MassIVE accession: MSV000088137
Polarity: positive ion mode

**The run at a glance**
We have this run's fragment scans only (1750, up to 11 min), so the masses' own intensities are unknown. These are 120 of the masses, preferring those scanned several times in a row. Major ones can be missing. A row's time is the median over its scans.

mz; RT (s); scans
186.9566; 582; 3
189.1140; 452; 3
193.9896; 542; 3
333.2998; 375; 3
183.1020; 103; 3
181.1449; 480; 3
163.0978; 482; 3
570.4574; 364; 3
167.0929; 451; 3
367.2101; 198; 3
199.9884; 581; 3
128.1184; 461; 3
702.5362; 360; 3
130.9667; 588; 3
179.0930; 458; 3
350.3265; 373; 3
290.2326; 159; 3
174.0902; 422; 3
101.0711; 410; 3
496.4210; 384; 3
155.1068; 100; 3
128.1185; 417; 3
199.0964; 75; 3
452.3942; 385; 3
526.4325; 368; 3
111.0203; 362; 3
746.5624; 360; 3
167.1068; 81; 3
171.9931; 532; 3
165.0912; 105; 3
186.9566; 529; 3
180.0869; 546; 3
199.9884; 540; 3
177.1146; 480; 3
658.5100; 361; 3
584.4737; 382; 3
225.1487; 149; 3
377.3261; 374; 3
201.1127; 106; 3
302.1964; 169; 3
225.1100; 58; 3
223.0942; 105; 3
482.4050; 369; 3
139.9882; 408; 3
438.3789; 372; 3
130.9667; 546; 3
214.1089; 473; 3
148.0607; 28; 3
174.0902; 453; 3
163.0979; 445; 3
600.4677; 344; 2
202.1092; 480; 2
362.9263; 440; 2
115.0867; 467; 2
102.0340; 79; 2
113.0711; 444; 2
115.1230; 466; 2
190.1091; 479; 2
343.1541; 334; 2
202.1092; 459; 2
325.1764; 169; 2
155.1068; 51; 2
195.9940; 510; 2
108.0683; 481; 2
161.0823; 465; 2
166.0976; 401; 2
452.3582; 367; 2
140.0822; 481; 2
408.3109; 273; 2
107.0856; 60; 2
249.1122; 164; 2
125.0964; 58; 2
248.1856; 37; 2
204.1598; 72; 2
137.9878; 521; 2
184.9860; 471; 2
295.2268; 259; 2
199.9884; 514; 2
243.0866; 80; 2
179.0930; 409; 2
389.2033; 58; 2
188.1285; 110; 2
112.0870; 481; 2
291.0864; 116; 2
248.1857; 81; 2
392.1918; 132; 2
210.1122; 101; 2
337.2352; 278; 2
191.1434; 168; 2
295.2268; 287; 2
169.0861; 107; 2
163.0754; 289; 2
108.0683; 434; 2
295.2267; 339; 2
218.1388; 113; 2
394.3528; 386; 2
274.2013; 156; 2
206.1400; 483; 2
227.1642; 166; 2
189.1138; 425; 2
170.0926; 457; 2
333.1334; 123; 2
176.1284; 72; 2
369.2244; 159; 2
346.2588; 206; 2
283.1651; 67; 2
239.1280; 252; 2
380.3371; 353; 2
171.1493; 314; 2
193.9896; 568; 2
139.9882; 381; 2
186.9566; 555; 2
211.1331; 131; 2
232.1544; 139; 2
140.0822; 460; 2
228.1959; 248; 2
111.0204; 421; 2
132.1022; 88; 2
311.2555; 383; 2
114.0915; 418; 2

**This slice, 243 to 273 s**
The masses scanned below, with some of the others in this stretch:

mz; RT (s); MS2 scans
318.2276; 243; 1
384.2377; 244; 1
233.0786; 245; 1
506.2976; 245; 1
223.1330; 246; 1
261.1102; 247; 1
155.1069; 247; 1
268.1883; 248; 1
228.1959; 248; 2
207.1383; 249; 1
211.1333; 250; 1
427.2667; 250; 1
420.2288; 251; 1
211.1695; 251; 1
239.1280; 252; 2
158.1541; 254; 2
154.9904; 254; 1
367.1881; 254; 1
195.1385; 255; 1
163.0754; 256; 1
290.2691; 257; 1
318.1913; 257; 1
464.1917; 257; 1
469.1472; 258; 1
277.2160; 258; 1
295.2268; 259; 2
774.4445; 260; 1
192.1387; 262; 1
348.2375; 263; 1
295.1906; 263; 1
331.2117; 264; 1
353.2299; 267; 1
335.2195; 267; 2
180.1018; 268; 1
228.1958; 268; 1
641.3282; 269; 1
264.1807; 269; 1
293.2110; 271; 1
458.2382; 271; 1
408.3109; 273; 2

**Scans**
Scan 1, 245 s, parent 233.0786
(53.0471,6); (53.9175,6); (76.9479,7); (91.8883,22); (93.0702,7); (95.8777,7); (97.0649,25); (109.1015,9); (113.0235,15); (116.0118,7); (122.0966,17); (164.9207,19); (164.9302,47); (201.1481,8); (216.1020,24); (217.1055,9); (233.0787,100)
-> Likely inorganic or metal-containing ion. This scan alone may not settle the call.

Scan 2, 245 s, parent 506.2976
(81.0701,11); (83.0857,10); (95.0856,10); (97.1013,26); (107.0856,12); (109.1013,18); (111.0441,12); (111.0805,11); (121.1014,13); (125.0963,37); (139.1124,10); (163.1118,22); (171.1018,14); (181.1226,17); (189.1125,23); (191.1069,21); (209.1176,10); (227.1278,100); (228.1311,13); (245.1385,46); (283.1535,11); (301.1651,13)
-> Likely formula C24H40O10 ([M+NH4]+, ion C24H44NO10+).
Annotated peaks:
- 301.1651 C15H25O6+
- 283.1535 C15H23O5+
- 245.1385 C12H21O5+
- 227.1278 C12H19O4+
- 209.1176 C12H17O3+
- 191.1069 C12H15O2+
- 189.1125 C9H17O4+
- 181.1226 C11H17O2+
- 171.1018 C9H15O3+
- 163.1118 C11H15O+
- 139.1124 C9H15O+
- 125.0963 C8H13O+
- 121.1014 C9H13+
- 111.0805 C7H11O+
- 111.0441 C6H7O2+
- 109.1013 C8H13+
- 107.0856 C8H11+
- 97.1013 C7H13+
- 95.0856 C7H11+
- 83.0857 C6H11+
- 81.0701 C6H9+

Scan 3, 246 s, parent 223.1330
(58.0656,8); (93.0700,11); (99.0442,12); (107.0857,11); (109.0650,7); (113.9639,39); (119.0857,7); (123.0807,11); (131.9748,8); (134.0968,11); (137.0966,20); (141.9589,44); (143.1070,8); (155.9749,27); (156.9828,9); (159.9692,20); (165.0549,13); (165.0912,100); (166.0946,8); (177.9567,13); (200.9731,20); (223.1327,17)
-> Likely formula C13H18O3 ([M+H]+, ion C13H19O3+). This scan alone may not settle the call.
Annotated peaks:
- 223.1327 C13H19O3+ (precursor)
- 165.0912 C10H13O2+ (loss of C3H6O)
- 165.0549 C9H9O3+ (loss of C4H10)
- 143.1070 C8H15O2+ (loss of C5H4O)
- 137.0966 C9H13O+ (loss of C4H6O2)
- 123.0807 C8H11O+
- 119.0857 C9H11+
- 109.0650 C7H9O+
- 107.0857 C8H11+
- 99.0442 C5H7O2+
- 93.0700 C7H9+

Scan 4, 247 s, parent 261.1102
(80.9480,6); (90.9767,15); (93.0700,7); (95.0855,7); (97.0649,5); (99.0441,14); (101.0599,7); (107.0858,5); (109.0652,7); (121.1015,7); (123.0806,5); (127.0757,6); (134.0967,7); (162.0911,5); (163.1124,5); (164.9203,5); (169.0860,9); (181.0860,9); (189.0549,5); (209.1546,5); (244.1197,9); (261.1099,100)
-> Likely formula C13H18O4 ([M+Na]+, ion C13H18NaO4+). Likely class: Benzene and substituted derivatives. This ion alone may not settle the call.
Annotated peaks:
- 261.1099 C13H18NaO4+ (precursor)
- 181.0860 C10H13O3+ (loss of C3H5NaO)
- 169.0860 C9H13O3+ (loss of C4H5NaO)
- 163.1124 C11H15O+ (loss of C2H3NaO3)
- 127.0757 C7H11O2+
- 123.0806 C8H11O+
- 121.1015 C9H13+
- 109.0652 C7H9O+
- 107.0858 C8H11+
- 101.0599 C5H9O2+
- 99.0441 C5H7O2+
- 97.0649 C6H9O+
- 95.0855 C7H11+
- 93.0700 C7H9+

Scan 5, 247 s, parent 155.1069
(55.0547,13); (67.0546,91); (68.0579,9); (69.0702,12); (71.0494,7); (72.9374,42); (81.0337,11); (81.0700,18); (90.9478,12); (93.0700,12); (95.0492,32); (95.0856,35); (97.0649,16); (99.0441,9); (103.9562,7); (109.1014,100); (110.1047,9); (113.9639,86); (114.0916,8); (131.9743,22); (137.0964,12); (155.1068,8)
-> Likely formula C9H14O2 ([M+H]+, ion C9H15O2+).
Annotated peaks:
- 155.1068 C9H15O2+ (precursor)
- 137.0964 C9H13O+ (loss of H2O)
- 109.1014 C8H13+ (loss of CH2O2)
- 99.0441 C5H7O2+ (loss of C4H8)
- 97.0649 C6H9O+ (loss of C3H6O)
- 95.0856 C7H11+ (loss of C2H4O2)
- 95.0492 C6H7O+ (loss of C3H8O)
- 93.0700 C7H9+ (loss of C2H6O2)
- 81.0700 C6H9+ (loss of C3H6O2)
- 81.0337 C5H5O+ (loss of C4H10O)
- 71.0494 C4H7O+ (loss of C5H8O)
- 69.0702 C5H9+ (loss of C4H6O2)
- 67.0546 C5H7+ (loss of C4H8O2)
- 55.0547 C4H7+

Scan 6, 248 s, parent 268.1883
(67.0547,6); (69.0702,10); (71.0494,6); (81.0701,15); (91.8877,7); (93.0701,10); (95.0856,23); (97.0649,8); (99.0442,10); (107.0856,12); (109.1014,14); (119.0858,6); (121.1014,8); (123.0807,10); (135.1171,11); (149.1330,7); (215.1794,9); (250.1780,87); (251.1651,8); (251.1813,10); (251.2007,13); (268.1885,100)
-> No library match. Tentative formulas, best first: C13H27NNaO3+, score 0.33. Losses from the precursor: H2O to 250.1780. Small ions: 71.0494 C4H7O+, 69.0702 C5H9+, 67.0547 C5H7+.

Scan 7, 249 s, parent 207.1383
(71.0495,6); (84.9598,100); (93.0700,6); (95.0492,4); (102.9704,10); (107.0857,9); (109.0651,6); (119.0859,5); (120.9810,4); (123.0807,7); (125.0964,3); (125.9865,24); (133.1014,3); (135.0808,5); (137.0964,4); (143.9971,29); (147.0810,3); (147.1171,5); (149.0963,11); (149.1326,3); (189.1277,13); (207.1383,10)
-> Likely formula C13H18O2 ([M+H]+, ion C13H19O2+). Much of the strong signal is not assigned to this ion.

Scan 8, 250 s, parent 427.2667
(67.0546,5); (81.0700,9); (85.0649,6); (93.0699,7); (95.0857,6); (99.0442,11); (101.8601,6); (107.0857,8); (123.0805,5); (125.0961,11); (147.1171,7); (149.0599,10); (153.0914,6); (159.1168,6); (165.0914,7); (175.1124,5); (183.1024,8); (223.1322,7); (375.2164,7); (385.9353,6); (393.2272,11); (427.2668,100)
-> Likely formula C21H40O7 ([M+Na]+, ion C21H40NaO7+). Likely class: Fatty Acyls. This ion alone may not settle the call.
Annotated peaks:
- 427.2668 C21H40NaO7+ (precursor)
- 183.1024 C10H15O3+
- 175.1124 C12H15O+
- 165.0914 C10H13O2+
- 159.1168 C12H15+
- 153.0914 C9H13O2+
- 149.0599 C9H9O2+
- 147.1171 C11H15+
- 125.0961 C8H13O+
- 123.0805 C8H11O+
- 107.0857 C8H11+
- 99.0442 C5H7O2+
- 95.0857 C7H11+
- 93.0699 C7H9+
- 85.0649 C5H9O+
- 81.0700 C6H9+
- 67.0546 C5H7+

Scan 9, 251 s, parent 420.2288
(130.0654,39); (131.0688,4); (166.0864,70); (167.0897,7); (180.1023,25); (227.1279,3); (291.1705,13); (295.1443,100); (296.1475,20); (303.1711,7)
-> Best ion formula, uncertain: C25H30N3O3+.
Annotated peaks:
- 303.1711 C17H23N2O3+
- 295.1443 C18H19N2O2+
- 291.1705 C16H23N2O3+
- 180.1023 C10H14NO2+
- 166.0864 C9H12NO2+
- 130.0654 C9H8N+

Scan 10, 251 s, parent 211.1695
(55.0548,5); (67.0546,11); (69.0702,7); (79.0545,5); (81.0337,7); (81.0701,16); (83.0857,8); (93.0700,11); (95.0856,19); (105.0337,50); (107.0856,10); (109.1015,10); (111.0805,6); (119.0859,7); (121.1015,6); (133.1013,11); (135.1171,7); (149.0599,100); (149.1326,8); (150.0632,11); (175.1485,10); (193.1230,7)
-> Likely formula C13H22O2 ([M+H]+, ion C13H23O2+).

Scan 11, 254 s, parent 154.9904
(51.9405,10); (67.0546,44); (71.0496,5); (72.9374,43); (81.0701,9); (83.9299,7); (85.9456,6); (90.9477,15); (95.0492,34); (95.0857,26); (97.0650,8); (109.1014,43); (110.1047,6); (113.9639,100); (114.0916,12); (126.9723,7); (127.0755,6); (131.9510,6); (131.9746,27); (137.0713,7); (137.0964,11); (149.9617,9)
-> Likely iron adduct ion: FeC4H7N2O+.

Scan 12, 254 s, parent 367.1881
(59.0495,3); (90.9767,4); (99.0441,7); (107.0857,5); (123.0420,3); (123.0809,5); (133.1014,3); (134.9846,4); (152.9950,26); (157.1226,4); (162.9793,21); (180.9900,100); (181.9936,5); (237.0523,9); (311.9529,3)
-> Likely formula C16H31O7P ([M+H]+, ion C16H32O7P+). Likely class: Organic phosphonic acids and derivatives.
Possible structures for C16H31O7P [M+H]+ (probability):
- 7% CCCCOC(=O)CC(C(=O)O)P(=O)(OCCCC)OCCCC (in silico)
- 5% CCCCOC(=O)CC(C(=O)OCCCC)P(=O)(OCC)OCC (in silico)
- 88% none of these
Annotated peaks:
- 237.0523 C8H14O6P+
- 180.9900 C4H6O6P+
- 162.9793 C4H4O5P+
- 152.9950 C3H6O5P+
- 134.9846 C3H4O4P+
- 123.0809 C8H11O+
- 107.0857 C8H11+
- 99.0441 C5H7O2+

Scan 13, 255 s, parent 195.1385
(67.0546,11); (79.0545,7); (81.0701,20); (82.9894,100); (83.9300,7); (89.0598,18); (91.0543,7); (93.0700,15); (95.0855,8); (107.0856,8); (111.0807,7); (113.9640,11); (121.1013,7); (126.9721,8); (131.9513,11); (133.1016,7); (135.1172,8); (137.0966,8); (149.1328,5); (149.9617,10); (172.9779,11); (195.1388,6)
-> Composition C12H19O2+; not identified further. Much of the strong signal is not assigned to this ion.

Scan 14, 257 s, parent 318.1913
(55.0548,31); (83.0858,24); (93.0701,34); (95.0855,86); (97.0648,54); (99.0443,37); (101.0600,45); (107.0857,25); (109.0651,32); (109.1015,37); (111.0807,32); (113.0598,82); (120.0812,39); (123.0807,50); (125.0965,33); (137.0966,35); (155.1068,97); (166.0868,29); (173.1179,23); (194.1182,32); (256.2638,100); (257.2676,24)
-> Best ion formula, uncertain: C15H28NO6+.
Annotated peaks:
- 173.1179 C9H17O3+
- 166.0868 C9H12NO2+
- 155.1068 C9H15O2+
- 137.0966 C9H13O+
- 125.0965 C8H13O+
- 123.0807 C8H11O+
- 113.0598 C6H9O2+
- 111.0807 C7H11O+
- 109.1015 C8H13+
- 109.0651 C7H9O+
- 107.0857 C8H11+
- 101.0600 C5H9O2+
- 99.0443 C5H7O2+
- 97.0648 C6H9O+
- 95.0855 C7H11+
- 93.0701 C7H9+
- 83.0858 C6H11+
- 55.0548 C4H7+

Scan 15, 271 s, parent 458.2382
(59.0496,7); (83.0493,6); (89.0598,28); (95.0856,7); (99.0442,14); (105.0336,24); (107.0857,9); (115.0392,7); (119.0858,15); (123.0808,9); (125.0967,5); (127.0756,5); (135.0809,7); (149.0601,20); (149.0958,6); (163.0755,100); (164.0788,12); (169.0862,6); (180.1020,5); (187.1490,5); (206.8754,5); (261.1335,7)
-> Likely formula C22H32O9 ([M+NH4]+, ion C22H36NO9+).
Annotated peaks:
- 261.1335 C12H21O6+
- 187.1490 C14H19+
- 180.1020 C10H14NO2+
- 169.0862 C9H13O3+
- 163.0755 C10H11O2+
- 149.0958 C10H13O+
- 149.0601 C9H9O2+
- 135.0809 C9H11O+
- 127.0756 C7H11O2+
- 125.0967 C8H13O+
- 123.0808 C8H11O+
- 119.0858 C9H11+
- 115.0392 C5H7O3+
- 107.0857 C8H11+
- 105.0336 C7H5O+
- 99.0442 C5H7O2+
- 95.0856 C7H11+
- 89.0598 C4H9O2+
- 83.0493 C5H7O+
- 59.0496 C3H7O+

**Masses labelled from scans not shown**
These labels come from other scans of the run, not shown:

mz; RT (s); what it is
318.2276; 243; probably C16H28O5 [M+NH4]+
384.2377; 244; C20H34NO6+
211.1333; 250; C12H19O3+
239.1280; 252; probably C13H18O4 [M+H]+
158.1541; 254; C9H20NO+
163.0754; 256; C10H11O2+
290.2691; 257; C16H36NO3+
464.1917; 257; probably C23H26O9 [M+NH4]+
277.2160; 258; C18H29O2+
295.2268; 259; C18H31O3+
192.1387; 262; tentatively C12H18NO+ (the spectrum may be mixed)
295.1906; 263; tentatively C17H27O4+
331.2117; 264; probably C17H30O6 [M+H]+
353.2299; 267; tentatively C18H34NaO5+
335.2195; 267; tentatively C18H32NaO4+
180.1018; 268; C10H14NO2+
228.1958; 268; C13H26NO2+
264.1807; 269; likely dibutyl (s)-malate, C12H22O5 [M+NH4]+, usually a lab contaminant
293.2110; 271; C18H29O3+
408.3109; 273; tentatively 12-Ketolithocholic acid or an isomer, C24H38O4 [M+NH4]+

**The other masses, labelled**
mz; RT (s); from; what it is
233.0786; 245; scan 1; probably an inorganic or metal-containing ion
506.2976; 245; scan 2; probably C24H40O10 [M+NH4]+
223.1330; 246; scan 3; probably C13H18O3 [M+H]+
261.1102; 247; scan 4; probably C13H18O4 [M+Na]+
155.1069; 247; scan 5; probably C9H14O2 [M+H]+
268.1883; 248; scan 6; unassigned
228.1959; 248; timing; probably [M+NH4]+ of the molecule that gives 211.1695 (C13H22O2)
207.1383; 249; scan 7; probably C13H18O2 [M+H]+ (the spectrum may be mixed)
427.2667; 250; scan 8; probably C21H40O7 [M+Na]+
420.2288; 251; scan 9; tentatively C25H30N3O3+
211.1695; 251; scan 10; probably C13H22O2 [M+H]+
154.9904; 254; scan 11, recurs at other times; probably an iron adduct ion (perhaps background, or a peak's tail)
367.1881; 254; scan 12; probably C16H31O7P [M+H]+
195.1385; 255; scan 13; probably C12H19O2+ (the spectrum may be mixed)
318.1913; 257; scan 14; tentatively C15H28NO6+
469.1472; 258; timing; probably [M+Na]+ of the molecule that gives 464.1917 (C23H26O9)
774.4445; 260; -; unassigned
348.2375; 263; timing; probably [M+NH4]+ of the molecule that gives 331.2117 (C17H30O6)
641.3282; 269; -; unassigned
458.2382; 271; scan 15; probably C22H32O9 [M+NH4]+

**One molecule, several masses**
- At 251 s, 2 masses probably come from one molecule, C13H22O2: 211.1695 [M+H]+ and 228.1959 [M+NH4]+.
- At 257 s, 2 masses probably come from one molecule, C23H26O9: 464.1917 [M+NH4]+ and 469.1472 [M+Na]+.
- At 264 s, 2 masses probably come from one molecule, C17H30O6: 331.2117 [M+H]+ and 348.2375 [M+NH4]+.